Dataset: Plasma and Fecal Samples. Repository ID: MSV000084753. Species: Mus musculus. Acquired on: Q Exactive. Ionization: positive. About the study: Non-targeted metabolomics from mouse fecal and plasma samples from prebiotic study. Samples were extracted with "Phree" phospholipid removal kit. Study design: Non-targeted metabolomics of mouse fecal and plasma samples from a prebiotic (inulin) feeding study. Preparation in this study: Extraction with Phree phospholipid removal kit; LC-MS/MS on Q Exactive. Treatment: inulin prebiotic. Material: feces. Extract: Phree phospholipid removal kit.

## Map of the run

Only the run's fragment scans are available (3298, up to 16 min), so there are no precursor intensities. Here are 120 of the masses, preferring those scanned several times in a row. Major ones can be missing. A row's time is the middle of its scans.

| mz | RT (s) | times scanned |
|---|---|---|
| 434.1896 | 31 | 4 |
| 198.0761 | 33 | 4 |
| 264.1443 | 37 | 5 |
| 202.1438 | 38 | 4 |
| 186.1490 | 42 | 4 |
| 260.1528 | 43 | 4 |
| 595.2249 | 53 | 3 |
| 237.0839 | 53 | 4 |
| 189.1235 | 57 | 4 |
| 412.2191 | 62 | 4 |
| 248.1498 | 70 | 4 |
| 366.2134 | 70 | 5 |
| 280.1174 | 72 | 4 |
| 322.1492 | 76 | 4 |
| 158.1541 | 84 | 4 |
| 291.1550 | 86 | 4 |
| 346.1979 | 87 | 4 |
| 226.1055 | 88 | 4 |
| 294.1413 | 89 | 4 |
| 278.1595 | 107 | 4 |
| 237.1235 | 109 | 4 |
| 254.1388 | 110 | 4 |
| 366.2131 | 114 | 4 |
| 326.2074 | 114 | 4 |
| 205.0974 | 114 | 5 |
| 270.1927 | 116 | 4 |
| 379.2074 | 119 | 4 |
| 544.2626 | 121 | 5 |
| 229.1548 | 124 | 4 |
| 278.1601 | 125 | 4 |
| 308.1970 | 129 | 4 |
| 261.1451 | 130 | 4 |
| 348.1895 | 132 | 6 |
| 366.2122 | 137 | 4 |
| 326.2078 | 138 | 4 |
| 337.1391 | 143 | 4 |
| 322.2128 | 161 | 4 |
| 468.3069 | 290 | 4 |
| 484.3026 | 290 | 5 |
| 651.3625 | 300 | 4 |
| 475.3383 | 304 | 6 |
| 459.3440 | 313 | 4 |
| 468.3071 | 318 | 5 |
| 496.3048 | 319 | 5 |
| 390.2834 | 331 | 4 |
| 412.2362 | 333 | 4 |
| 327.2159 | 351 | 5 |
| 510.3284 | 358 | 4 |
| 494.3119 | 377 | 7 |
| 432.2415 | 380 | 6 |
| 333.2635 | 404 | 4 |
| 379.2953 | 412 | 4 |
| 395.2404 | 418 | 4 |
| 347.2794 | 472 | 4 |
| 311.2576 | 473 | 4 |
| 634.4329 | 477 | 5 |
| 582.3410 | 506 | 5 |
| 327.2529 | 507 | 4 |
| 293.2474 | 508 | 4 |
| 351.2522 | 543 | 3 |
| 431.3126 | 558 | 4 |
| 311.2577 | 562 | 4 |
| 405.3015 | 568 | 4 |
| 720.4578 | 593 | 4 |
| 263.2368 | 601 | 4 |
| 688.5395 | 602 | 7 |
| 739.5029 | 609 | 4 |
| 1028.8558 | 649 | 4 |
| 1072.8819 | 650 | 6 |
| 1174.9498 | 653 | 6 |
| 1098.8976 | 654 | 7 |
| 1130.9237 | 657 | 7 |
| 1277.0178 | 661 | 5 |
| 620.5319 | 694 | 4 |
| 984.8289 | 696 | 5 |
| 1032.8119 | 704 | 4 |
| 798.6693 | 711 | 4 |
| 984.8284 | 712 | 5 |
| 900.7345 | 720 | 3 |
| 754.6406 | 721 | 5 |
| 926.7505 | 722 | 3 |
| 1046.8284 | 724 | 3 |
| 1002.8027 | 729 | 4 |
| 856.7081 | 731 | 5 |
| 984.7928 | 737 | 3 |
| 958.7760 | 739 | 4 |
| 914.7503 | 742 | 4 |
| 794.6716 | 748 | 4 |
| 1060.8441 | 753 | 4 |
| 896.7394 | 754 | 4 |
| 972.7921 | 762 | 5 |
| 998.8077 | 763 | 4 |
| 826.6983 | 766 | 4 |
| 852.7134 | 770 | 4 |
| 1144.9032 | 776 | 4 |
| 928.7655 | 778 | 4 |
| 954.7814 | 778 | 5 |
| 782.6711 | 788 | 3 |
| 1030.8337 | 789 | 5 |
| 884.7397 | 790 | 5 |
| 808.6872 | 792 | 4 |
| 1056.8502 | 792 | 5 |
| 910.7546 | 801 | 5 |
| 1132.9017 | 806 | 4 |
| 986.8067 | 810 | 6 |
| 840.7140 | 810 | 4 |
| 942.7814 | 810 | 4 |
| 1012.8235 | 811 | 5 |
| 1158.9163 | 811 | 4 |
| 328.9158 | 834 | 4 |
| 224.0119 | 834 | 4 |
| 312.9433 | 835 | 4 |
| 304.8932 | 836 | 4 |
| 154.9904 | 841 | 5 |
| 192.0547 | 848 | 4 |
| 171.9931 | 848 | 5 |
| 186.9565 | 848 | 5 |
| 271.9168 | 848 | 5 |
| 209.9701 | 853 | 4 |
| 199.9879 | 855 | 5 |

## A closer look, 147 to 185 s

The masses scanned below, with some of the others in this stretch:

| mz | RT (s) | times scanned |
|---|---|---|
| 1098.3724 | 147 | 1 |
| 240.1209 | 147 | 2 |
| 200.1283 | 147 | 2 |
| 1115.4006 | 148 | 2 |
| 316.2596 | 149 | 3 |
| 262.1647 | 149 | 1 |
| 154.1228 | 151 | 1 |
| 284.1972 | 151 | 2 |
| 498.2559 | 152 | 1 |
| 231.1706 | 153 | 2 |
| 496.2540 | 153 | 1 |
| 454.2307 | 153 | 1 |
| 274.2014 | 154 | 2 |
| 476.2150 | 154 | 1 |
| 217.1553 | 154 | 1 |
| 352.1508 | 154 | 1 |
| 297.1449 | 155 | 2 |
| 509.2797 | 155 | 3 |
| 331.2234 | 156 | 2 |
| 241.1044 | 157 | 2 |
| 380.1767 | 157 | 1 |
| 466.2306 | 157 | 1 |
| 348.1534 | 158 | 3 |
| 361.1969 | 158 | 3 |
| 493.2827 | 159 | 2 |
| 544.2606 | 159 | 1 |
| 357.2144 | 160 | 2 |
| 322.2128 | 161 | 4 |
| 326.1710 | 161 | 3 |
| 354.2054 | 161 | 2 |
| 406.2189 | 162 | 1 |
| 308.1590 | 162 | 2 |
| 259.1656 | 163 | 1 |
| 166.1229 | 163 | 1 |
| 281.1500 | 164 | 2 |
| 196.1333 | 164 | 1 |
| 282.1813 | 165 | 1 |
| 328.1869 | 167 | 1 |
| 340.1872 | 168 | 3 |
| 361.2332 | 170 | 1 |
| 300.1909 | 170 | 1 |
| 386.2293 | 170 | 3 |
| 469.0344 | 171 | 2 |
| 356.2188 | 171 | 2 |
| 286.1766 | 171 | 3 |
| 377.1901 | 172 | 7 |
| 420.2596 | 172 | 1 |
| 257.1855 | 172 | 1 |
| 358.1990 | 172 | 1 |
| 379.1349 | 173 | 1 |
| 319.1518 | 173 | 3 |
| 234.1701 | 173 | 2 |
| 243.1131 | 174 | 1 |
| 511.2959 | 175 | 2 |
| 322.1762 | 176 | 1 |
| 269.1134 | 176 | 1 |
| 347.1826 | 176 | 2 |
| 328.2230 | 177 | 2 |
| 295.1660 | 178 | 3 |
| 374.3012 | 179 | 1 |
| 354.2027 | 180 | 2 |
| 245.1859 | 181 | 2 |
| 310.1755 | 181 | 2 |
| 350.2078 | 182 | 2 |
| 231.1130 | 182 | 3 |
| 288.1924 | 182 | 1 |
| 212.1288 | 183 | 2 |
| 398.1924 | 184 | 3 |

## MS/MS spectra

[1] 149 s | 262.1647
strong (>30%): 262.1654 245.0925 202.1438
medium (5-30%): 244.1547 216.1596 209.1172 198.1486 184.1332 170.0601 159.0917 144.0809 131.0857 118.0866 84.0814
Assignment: Ion formula C12H24NO5+; adduct and structure open.
Fragment ions:
- m/z 262.1654 precursor
- m/z 244.1547 C12H22NO4+ (loss of H2O)
- m/z 216.1596 C11H22NO3+ (loss of CH2O2)
- m/z 209.1172 C12H17O3+ (loss of 2 H2O + NH3)
- m/z 202.1438 C10H20NO3+ (loss of C2H4O2)
- m/z 198.1486 C11H20NO2+ (loss of CH2O2 + H2O)
- m/z 184.1332 C10H18NO2+ (loss of C2H6O3)
- m/z 144.0809 C10H10N+
- m/z 131.0857 C10H11+
- m/z 118.0866 C5H12NO2+ (loss of C7H12O3)
- m/z 84.0814 C5H10N+ (loss of C7H14O5)

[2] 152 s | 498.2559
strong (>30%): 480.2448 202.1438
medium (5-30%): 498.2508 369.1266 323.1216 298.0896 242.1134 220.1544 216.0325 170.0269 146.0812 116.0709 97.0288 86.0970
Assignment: Losses from the precursor: H2O to 480.2448. By mass alone: 146.0812 C6H12NO3+, 116.0709 C5H10NO2+, 97.0288 C5H5O2+, 86.0970 C5H12N+. No formula scored well. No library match.

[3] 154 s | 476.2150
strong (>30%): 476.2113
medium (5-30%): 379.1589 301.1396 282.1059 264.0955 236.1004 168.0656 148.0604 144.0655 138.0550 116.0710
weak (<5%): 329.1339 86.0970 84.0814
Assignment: By mass alone: 168.0656 C8H10NO3+, 144.0655 C6H10NO3+, 138.0550 C7H8NO2+, 116.0710 C5H10NO2+, 86.0970 C5H12N+, 84.0814 C5H10N+. Often a marker: 86.0970 (leucine or isoleucine immonium), 84.0814 (lysine or pipecolate immonium); isomers are possible. No formula scored well. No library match.

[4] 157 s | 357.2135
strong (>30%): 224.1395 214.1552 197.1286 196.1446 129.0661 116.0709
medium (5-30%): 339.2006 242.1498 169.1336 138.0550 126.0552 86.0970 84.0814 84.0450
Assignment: Likely formula C16H28N4O5 ([M+H]+, ion C16H29N4O5+).
Fragment ions:
- m/z 242.1498 C11H20N3O3+ (loss of C5H9NO2)
- m/z 224.1395 C11H18N3O2+ (loss of C5H11NO3)
- m/z 214.1552 C10H20N3O2+ (loss of C6H9NO3)
- m/z 197.1286 C10H17N2O2+ (loss of C6H12N2O3)
- m/z 196.1446 C10H18N3O+ (loss of C6H11NO4)
- m/z 169.1336 C9H17N2O+ (loss of C7H12N2O4)
- m/z 138.0550 C7H8NO2+
- m/z 129.0661 C5H9N2O2+
- m/z 126.0552 C6H8NO2+
- m/z 116.0709 C5H10NO2+
- m/z 86.0970 C5H12N+
- m/z 84.0814 C5H10N+
- m/z 84.0450 C4H6NO+
Chance of each structure for C16H28N4O5 [M+H]+:
- Gln-Leu-Pro, CC(C)CC(NC(=O)C(N)CCC(N)=O)C(=O)N1CCCC1C(=O)O (0.46)
- Gln-Ile-Pro, CCC(C)C(NC(=O)C(N)CCC(N)=O)C(=O)N1CCCC1C(=O)O (0.12)
- not listed (0.42)

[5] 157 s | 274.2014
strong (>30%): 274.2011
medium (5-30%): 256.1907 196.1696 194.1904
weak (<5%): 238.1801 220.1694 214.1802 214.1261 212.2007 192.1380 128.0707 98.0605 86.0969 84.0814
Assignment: Likely formula C14H27NO4 ([M+H]+, ion C14H28NO4+).
Fragment ions:
- m/z 274.2011 precursor
- m/z 256.1907 C14H26NO3+ (loss of H2O)
- m/z 238.1801 C14H24NO2+ (loss of 2 H2O)
- m/z 220.1694 C14H22NO+ (loss of 3 H2O)
- m/z 214.1802 C12H24NO2+ (loss of C2H4O2)
- m/z 212.2007 C13H26NO+ (loss of CH2O3)
- m/z 196.1696 C12H22NO+ (loss of C2H6O3)
- m/z 194.1904 C13H24N+ (loss of CH4O4)

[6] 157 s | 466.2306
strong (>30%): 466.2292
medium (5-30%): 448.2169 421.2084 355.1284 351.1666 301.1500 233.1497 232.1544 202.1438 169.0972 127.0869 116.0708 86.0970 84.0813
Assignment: Losses from the precursor: CH3NO to 421.2084. By mass alone: 169.0972 C8H13N2O2+, 127.0869 C6H11N2O+, 116.0708 C5H10NO2+, 86.0970 C5H12N+, 84.0813 C5H10N+. Often a marker: 86.0970 (leucine or isoleucine immonium), 84.0813 (lysine or pipecolate immonium); isomers are possible. No formula scored well. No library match.

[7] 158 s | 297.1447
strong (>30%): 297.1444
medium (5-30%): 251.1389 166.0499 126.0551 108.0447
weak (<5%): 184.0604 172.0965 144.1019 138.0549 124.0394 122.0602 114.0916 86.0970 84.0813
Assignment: Likely formula C14H20N2O5 ([M+H]+, ion C14H21N2O5+).
Fragment ions:
- m/z 297.1444 precursor
- m/z 251.1389 C13H19N2O3+ (loss of CH2O2)
- m/z 184.0604 C8H10NO4+ (loss of C6H11NO)
- m/z 166.0499 C8H8NO3+ (loss of C6H13NO2)
- m/z 144.1019 C7H14NO2+ (loss of C7H7NO3)
- m/z 138.0549 C7H8NO2+ (loss of C7H13NO3)
- m/z 126.0551 C6H8NO2+ (loss of C8H13NO3)
- m/z 124.0394 C6H6NO2+ (loss of C8H15NO3)
- m/z 122.0602 C7H8NO+ (loss of C7H13NO4)
- m/z 114.0916 C6H12NO+ (loss of C8H9NO4)
- m/z 108.0447 C6H6NO+ (loss of C8H15NO4)
- m/z 86.0970 C5H12N+
- m/z 84.0813 C5H10N+

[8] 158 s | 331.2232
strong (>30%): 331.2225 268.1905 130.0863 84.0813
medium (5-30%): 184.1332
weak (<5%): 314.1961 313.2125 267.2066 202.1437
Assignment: Level 3: related to the [M+H]+ ion of Lys-C8:0, CCCCCCCC(=O)NC(CCCCN)C(=O)O, with +C2H2O2 (+58.0055 Da). That gives C16H30N2O5 ([M+H]+). The scaffold is a hypothesis.
Fragment ions:
- m/z 331.2225 precursor
- m/z 314.1961 C16H28NO5+ (loss of NH3)
- m/z 313.2125 C16H29N2O4+ (loss of H2O)
- m/z 268.1905 C15H26NO3+ (loss of CH5NO2)
- m/z 202.1437 C10H20NO3+ (loss of C6H11NO2)
- m/z 184.1332 C10H18NO2+ (loss of C6H13NO3)
- m/z 130.0863 C6H12NO2+
- m/z 84.0813 C5H10N+

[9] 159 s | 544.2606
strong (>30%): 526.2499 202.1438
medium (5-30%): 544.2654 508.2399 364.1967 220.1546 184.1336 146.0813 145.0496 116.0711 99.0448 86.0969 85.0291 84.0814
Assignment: Likely formula C22H41NO14 ([M+H]+, ion C22H42NO14+).
Fragment ions:
- m/z 544.2654 precursor
- m/z 526.2499 C22H40NO13+ (loss of H2O)
- m/z 508.2399 C22H38NO12+ (loss of 2 H2O)
- m/z 364.1967 C16H30NO8+ (loss of C6H12O6)
- m/z 220.1546 C10H22NO4+
- m/z 202.1438 C10H20NO3+
- m/z 184.1336 C10H18NO2+
- m/z 146.0813 C6H12NO3+
- m/z 145.0496 C6H9O4+
- m/z 116.0711 C5H10NO2+
- m/z 99.0448 C5H7O2+
- m/z 86.0969 C5H12N+
- m/z 85.0291 C4H5O2+
- m/z 84.0814 C5H10N+

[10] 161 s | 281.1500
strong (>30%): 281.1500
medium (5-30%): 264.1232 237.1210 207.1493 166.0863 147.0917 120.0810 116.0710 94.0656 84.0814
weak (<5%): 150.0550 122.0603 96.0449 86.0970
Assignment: Ion formula C14H21N2O4+; adduct and structure open.
Fragment ions:
- m/z 281.1500 precursor
- m/z 264.1232 C14H18NO4+ (loss of NH3)
- m/z 207.1493 C12H19N2O+ (loss of C2H2O3)
- m/z 166.0863 C9H12NO2+ (loss of C5H9NO2)
- m/z 150.0550 C8H8NO2+ (loss of C6H13NO2)
- m/z 147.0917 C9H11N2+ (loss of C5H10O4)
- m/z 122.0603 C7H8NO+ (loss of C7H13NO3)
- m/z 120.0810 C8H10N+ (loss of C6H11NO4)
- m/z 116.0710 C5H10NO2+ (loss of C9H11NO2)
- m/z 96.0449 C5H6NO+ (loss of C9H15NO3)
- m/z 94.0656 C6H8N+ (loss of C8H13NO4)
- m/z 86.0970 C5H12N+ (loss of C9H9NO4)
- m/z 84.0814 C5H10N+ (loss of C9H11NO4)
Chance of each structure for C14H20N2O4 [M+H]+:
- NCCCC(NC(Cc1ccccc1)C(=O)O)C(=O)O (0.10)
- CCC(C)C(N=Cc1c(CO)cnc(C)c1O)C(=O)O (0.05)
- not listed (0.85)

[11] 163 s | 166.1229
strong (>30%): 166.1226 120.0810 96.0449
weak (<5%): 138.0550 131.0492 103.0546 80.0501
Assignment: Ion formula C10H16NO+; adduct and structure open.
Fragment ions:
- m/z 166.1226 precursor
- m/z 120.0810 C8H10N+ (loss of C2H6O)
- m/z 103.0546 C8H7+
- m/z 96.0449 C5H6NO+ (loss of C5H10)

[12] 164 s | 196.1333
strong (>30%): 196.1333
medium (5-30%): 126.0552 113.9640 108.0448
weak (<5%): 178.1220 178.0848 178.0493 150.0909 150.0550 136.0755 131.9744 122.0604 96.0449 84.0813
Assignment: Ion formula C11H18NO2+; adduct and structure open.
Fragment ions:
- m/z 196.1333 precursor
- m/z 150.0909 C9H12NO+ (loss of C2H6O)
- m/z 126.0552 C6H8NO2+ (loss of C5H10)
- m/z 122.0604 C7H8NO+ (loss of C4H10O)
- m/z 108.0448 C6H6NO+ (loss of C5H12O)

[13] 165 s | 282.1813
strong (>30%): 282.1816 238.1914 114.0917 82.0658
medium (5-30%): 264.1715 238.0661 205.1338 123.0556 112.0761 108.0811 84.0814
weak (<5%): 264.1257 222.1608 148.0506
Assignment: Best ion formula, uncertain: C14H24N3O3+. Another ion of the same compound would help confirm this.
Fragment ions:
- m/z 282.1816 precursor
- m/z 264.1715 C14H22N3O2+ (loss of H2O)
- m/z 238.1914 C13H24N3O+ (loss of CO2)
- m/z 222.1608 C12H20N3O+ (loss of C2H4O2)
- m/z 205.1338 C12H17N2O+ (loss of C2H7NO2)
- m/z 148.0506 C7H6N3O+
- m/z 123.0556 C6H7N2O+ (loss of C8H17NO2)
- m/z 114.0917 C6H12NO+ (loss of C8H12N2O2)
- m/z 112.0761 C6H10NO+ (loss of C8H14N2O2)
- m/z 108.0811 C7H10N+ (loss of C7H14N2O3)
- m/z 84.0814 C5H10N+ (loss of C9H14N2O3)
- m/z 82.0658 C5H8N+

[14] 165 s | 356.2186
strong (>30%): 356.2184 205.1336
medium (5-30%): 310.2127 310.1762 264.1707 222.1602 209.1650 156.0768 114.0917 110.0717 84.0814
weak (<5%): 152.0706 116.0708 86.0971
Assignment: Best ion formula, uncertain: C17H30N3O5+.
Fragment ions:
- m/z 356.2184 precursor
- m/z 310.2127 C16H28N3O3+ (loss of CH2O2)
- m/z 310.1762 C15H24N3O4+ (loss of C2H6O)
- m/z 264.1707 C14H22N3O2+ (loss of C3H8O3)
- m/z 222.1602 C12H20N3O+ (loss of C5H10O4)
- m/z 209.1650 C12H21N2O+ (loss of C5H9NO4)
- m/z 205.1336 C12H17N2O+ (loss of C5H13NO4)
- m/z 156.0768 C6H10N3O2+
- m/z 152.0706 C8H10NO2+
- m/z 116.0708 C5H10NO2+
- m/z 114.0917 C6H12NO+
- m/z 110.0717 C5H8N3+
- m/z 86.0971 C5H12N+
- m/z 84.0814 C5H10N+

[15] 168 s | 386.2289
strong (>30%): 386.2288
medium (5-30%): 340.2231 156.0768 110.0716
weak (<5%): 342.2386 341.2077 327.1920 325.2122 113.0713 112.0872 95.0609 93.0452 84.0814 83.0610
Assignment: Level 3: related to the [M+H]+ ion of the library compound, CCCCCC(C)NC(Cc1cnc[nH]1)C(=O)O, with +C5H8O4 (+132.0423 Da). That gives C18H31N3O6 ([M+H]+).
Fragment ions:
- m/z 386.2288 precursor
- m/z 342.2386 C17H32N3O4+ (loss of CO2)
- m/z 340.2231 C17H30N3O4+ (loss of CH2O2)
- m/z 156.0768 C6H10N3O2+
- m/z 112.0872 C5H10N3+
- m/z 110.0716 C5H8N3+
- m/z 95.0609 C5H7N2+
- m/z 93.0452 C5H5N2+
- m/z 83.0610 C4H7N2+

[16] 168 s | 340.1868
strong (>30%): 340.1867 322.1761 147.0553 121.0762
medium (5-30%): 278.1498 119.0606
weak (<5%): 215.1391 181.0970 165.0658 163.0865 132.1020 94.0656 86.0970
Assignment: Likely formula C16H25N3O5 ([M+H]+, ion C16H26N3O5+).
Fragment ions:
- m/z 340.1867 precursor
- m/z 322.1761 C16H24N3O4+ (loss of H2O)
- m/z 278.1498 C14H20N3O3+ (loss of C2H6O2)
- m/z 147.0553 C8H7N2O+ (loss of C8H19NO4)
- m/z 121.0762 C7H9N2+
- m/z 119.0606 C7H7N2+

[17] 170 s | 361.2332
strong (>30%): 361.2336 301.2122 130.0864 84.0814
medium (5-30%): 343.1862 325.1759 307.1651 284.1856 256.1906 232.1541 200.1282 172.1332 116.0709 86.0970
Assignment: Likely formula C17H32N2O6 ([M+H]+, ion C17H33N2O6+).
Fragment ions:
- m/z 361.2336 precursor
- m/z 301.2122 C15H29N2O4+ (loss of C2H4O2)
- m/z 284.1856 C15H26NO4+ (loss of C2H7NO2)
- m/z 256.1906 C14H26NO3+ (loss of C3H7NO3)
- m/z 232.1541 C11H22NO4+ (loss of C6H11NO2)
- m/z 200.1282 C10H18NO3+ (loss of C7H15NO3)
- m/z 172.1332 C9H18NO2+ (loss of C8H15NO4)
- m/z 130.0864 C6H12NO2+
- m/z 116.0709 C5H10NO2+
- m/z 86.0970 C5H12N+
- m/z 84.0814 C5H10N+

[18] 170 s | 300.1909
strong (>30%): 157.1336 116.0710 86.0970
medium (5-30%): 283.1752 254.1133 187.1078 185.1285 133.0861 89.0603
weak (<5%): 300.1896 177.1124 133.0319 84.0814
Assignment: Likely formula C14H25N3O4 ([M+H]+, ion C14H26N3O4+).
Fragment ions:
- m/z 300.1896 precursor
- m/z 187.1078 C8H15N2O3+ (loss of C6H11NO)
- m/z 185.1285 C9H17N2O2+ (loss of C5H9NO2)
- m/z 157.1336 C8H17N2O+ (loss of C6H9NO3)
- m/z 116.0710 C5H10NO2+ (loss of C9H16N2O2)
- m/z 86.0970 C5H12N+

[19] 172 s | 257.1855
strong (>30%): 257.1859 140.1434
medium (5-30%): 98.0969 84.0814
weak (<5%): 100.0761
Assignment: Likely formula C13H24N2O3 ([M+H]+, ion C13H25N2O3+).
Fragment ions:
- m/z 257.1859 precursor
- m/z 140.1434 C9H18N+ (loss of C4H7NO3)
- m/z 98.0969 C6H12N+ (loss of C7H13NO3)
- m/z 84.0814 C5H10N+ (loss of C8H15NO3)

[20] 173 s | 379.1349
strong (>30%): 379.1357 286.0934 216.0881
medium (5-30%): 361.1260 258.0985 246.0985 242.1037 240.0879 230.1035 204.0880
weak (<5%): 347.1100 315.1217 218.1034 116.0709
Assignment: Likely formula C15H18N6O6 ([M+H]+, ion C15H19N6O6+).
Fragment ions:
- m/z 379.1357 precursor
- m/z 361.1260 C15H17N6O5+ (loss of H2O)
- m/z 347.1100 C14H15N6O5+ (loss of CH4O)
- m/z 315.1217 C14H15N6O3+ (loss of CH2O2 + H2O)
- m/z 286.0934 C13H12N5O3+ (loss of C2H7NO3)
- m/z 216.0881 C10H10N5O+ (loss of C5H9NO5)
- m/z 204.0880 C9H10N5O+ (loss of C6H9NO5)
- m/z 116.0709 C5H10NO2+
Chance of each structure for C15H18N6O6 [M+H]+:
- COC(=O)NC(C(=O)O)C(O)Cc1c(C)nc2n(C)c3nc[nH]c3c(=O)n12 (in silico) (0.22)
- not listed (0.78)

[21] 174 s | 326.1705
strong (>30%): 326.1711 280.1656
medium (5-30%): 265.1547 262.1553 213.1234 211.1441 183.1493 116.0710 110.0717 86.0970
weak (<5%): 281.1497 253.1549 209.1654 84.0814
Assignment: Ion formula C15H24N3O5+; adduct and structure open.
Fragment ions:
- m/z 326.1711 precursor
- m/z 280.1656 C14H22N3O3+ (loss of CH2O2)
- m/z 265.1547 C14H21N2O3+ (loss of CH3NO2)
- m/z 262.1553 C14H20N3O2+ (loss of CH2O2 + H2O)
- m/z 253.1549 C13H21N2O3+ (loss of C2H3NO2)
- m/z 213.1234 C10H17N2O3+ (loss of C5H7NO2)
- m/z 211.1441 C11H19N2O2+ (loss of C4H5NO3)
- m/z 183.1493 C10H19N2O+ (loss of C5H5NO4)
- m/z 116.0710 C5H10NO2+
- m/z 110.0717 C5H8N3+
- m/z 86.0970 C5H12N+

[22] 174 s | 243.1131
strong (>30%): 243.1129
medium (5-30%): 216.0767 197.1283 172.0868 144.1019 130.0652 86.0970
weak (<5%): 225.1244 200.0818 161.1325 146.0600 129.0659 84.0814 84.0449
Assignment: By mass alone: 172.0868 C10H10N3+, 161.1325 C12H17+, 130.0652 C9H8N+, 86.0970 C5H12N+, 84.0814 C5H10N+, 84.0449 C4H6NO+. Often a marker: 130.0652 (indole methylene), 86.0970 (leucine or isoleucine immonium), 84.0449 (glutamate or glutamine fragment); isomers are possible. No formula scored well. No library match.

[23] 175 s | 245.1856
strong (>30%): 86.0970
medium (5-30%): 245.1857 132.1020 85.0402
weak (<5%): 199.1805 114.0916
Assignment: Likely formula C12H24N2O3 ([M+H]+, ion C12H25N2O3+).
Fragment ions:
- m/z 245.1857 precursor
- m/z 199.1805 C11H23N2O+ (loss of CH2O2)
- m/z 132.1020 C6H14NO2+ (loss of C6H11NO)
- m/z 86.0970 C5H12N+ (loss of C7H13NO3)
- m/z 85.0402 C3H5N2O+ (loss of C9H20O2)
Chance of each structure for C12H24N2O3 [M+H]+:
- H-Leu-Ile-OH, CCC(C)C(NC(=O)C(N)CC(C)C)C(=O)O (0.08)
- Leucylleucine, CC(C)CC(N)C(=O)NC(CC(C)C)C(=O)O (0.05)
- not listed (0.87)

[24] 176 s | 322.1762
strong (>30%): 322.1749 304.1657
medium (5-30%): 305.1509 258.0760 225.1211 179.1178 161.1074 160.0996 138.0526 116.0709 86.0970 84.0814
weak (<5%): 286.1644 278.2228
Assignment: Ion formula C16H24N3O4+; adduct and structure open.
Fragment ions:
- m/z 322.1749 precursor
- m/z 305.1509 C16H21N2O4+ (loss of NH3)
- m/z 304.1657 C16H22N3O3+ (loss of H2O)
- m/z 179.1178 C10H15N2O+ (loss of C6H9NO3)
- m/z 161.1074 C10H13N2+ (loss of C6H11NO4)
- m/z 160.0996 C10H12N2+•
- m/z 116.0709 C5H10NO2+
- m/z 86.0970 C5H12N+
- m/z 84.0814 C5H10N+

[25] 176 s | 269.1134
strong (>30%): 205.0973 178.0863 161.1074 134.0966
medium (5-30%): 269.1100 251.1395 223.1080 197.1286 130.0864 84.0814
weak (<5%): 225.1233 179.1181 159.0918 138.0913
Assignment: Likely formula C12H16N2O5 ([M+H]+, ion C12H17N2O5+). Likely class: Carboxylic acids and derivatives.
Fragment ions:
- m/z 225.1233 C11H17N2O3+ (loss of CO2)
- m/z 223.1080 C11H15N2O3+ (loss of CH2O2)
- m/z 205.0973 C11H13N2O2+ (loss of CH2O2 + H2O)
- m/z 197.1286 C10H17N2O2+ (loss of C2O3)
- m/z 179.1181 C10H15N2O+ (loss of C2H2O4)
- m/z 178.0863 C10H12NO2+ (loss of C2H5NO3)
- m/z 161.1074 C10H13N2+ (loss of C2H4O5)
- m/z 134.0966 C9H12N+ (loss of C3H5NO5)
- m/z 130.0864 C6H12NO2+ (loss of C6H5NO3)
- m/z 84.0814 C5H10N+ (loss of C7H7NO5)
Chance of each structure for C12H16N2O5 [M+H]+:
- NC(CCCCn1c(C=O)ccc1C(=O)O)C(=O)O (in silico) (0.18)
- not listed (0.82)

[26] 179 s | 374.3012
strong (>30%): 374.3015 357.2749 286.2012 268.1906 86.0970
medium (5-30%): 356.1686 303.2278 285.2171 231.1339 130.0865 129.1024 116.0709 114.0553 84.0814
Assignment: Best ion formula, uncertain: C19H40N3O4+.
Fragment ions:
- m/z 374.3015 precursor
- m/z 357.2749 C19H37N2O4+ (loss of NH3)
- m/z 303.2278 C15H31N2O4+ (loss of C4H9N)
- m/z 286.2012 C15H28NO4+ (loss of C4H12N2)
- m/z 285.2171 C15H29N2O3+ (loss of C4H11NO)
- m/z 231.1339 C10H19N2O4+ (loss of C9H21N)
- m/z 130.0865 C6H12NO2+
- m/z 129.1024 C6H13N2O+
- m/z 116.0709 C5H10NO2+
- m/z 114.0553 C5H8NO2+
- m/z 86.0970 C5H12N+
- m/z 84.0814 C5H10N+

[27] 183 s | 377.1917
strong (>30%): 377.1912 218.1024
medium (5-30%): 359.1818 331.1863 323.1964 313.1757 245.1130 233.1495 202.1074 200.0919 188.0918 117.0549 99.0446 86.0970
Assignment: Likely formula C16H28N2O8 ([M+H]+, ion C16H29N2O8+).
Fragment ions:
- m/z 377.1912 precursor
- m/z 359.1818 C16H27N2O7+ (loss of H2O)
- m/z 331.1863 C15H27N2O6+ (loss of CH2O2)
- m/z 313.1757 C15H25N2O5+ (loss of CH2O2 + H2O)
- m/z 245.1130 C10H17N2O5+ (loss of C6H12O3)
- m/z 233.1495 C10H21N2O4+ (loss of C6H8O4)
- m/z 218.1024 C9H16NO5+ (loss of C7H13NO3)
- m/z 202.1074 C9H16NO4+ (loss of C7H13NO4)
- m/z 200.0919 C9H14NO4+ (loss of C7H15NO4)
- m/z 188.0918 C8H14NO4+ (loss of C8H15NO4)
- m/z 117.0549 C5H9O3+
- m/z 99.0446 C5H7O2+
- m/z 86.0970 C5H12N+

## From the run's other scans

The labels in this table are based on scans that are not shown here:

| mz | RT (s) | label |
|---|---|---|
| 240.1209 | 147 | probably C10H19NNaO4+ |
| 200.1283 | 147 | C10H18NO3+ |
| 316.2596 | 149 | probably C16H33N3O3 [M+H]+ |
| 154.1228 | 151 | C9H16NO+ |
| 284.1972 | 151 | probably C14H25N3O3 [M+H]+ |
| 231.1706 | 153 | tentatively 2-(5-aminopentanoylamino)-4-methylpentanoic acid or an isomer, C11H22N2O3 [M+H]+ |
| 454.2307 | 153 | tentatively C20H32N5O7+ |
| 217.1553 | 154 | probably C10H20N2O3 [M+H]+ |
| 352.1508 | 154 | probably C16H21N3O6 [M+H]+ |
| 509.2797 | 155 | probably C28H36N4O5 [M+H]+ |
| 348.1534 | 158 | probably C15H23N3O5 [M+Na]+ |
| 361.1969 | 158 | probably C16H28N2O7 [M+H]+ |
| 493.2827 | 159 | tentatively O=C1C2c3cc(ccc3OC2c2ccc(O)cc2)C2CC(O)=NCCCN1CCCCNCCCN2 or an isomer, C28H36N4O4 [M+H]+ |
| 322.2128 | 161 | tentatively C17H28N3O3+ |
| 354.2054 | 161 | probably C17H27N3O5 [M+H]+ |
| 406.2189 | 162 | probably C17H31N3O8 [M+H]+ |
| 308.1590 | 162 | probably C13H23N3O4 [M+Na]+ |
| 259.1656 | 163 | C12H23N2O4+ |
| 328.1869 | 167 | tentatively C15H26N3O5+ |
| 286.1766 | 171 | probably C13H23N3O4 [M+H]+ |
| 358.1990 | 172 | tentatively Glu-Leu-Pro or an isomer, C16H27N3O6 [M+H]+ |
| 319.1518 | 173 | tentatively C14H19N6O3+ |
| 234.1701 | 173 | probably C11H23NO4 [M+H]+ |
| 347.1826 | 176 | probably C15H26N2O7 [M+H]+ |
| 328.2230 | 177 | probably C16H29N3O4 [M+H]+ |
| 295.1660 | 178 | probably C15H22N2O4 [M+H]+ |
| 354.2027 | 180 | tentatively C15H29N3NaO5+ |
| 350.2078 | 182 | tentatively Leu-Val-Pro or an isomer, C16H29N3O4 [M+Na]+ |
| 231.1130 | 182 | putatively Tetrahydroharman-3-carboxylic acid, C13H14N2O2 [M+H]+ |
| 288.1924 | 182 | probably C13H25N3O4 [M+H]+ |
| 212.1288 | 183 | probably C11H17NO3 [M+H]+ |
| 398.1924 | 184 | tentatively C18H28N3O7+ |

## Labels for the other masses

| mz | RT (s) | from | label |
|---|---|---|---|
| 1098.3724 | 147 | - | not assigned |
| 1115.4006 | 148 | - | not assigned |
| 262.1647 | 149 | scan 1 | C12H24NO5+ |
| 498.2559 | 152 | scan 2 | not assigned |
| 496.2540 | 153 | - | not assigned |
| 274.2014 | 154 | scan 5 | probably C14H27NO4 [M+H]+ |
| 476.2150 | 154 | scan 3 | not assigned |
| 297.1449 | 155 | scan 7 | probably C14H20N2O5 [M+H]+ |
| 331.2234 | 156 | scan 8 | probably C16H30N2O5 [M+H]+ |
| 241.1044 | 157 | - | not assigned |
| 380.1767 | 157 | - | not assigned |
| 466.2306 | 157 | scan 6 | not assigned |
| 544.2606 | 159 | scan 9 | probably C22H41NO14 [M+H]+ |
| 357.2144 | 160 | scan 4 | probably C16H28N4O5 [M+H]+ |
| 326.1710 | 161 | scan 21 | C15H24N3O5+ |
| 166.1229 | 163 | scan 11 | C10H16NO+ |
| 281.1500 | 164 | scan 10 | C14H21N2O4+ |
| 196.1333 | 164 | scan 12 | C11H18NO2+ |
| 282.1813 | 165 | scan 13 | tentatively C14H24N3O3+ |
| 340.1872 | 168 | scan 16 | probably C16H25N3O5 [M+H]+ |
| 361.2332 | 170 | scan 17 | probably C17H32N2O6 [M+H]+ |
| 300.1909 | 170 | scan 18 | probably C14H25N3O4 [M+H]+ |
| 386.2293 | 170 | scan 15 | probably C18H31N3O6 [M+H]+ |
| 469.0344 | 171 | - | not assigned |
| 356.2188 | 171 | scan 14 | tentatively C17H30N3O5+ |
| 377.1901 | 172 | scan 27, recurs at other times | probably C16H28N2O8 [M+H]+ (perhaps background, or a peak's tail) |
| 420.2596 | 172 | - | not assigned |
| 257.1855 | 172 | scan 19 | probably C13H24N2O3 [M+H]+ |
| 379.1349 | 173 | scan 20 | probably C15H18N6O6 [M+H]+ |
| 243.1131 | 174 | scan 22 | not assigned |
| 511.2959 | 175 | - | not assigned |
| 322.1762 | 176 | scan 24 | C16H24N3O4+ |
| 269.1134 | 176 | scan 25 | probably C12H16N2O5 [M+H]+ |
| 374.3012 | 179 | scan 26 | tentatively C19H40N3O4+ |
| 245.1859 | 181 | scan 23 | probably C12H24N2O3 [M+H]+ |
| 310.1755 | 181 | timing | probably [M+Na]+ of the molecule that gives 288.1924 (C13H25N3O4) |

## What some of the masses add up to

- At 182 s, 2 masses probably come from one molecule, C13H25N3O4: 288.1924 [M+H]+ and 310.1755 [M+Na]+.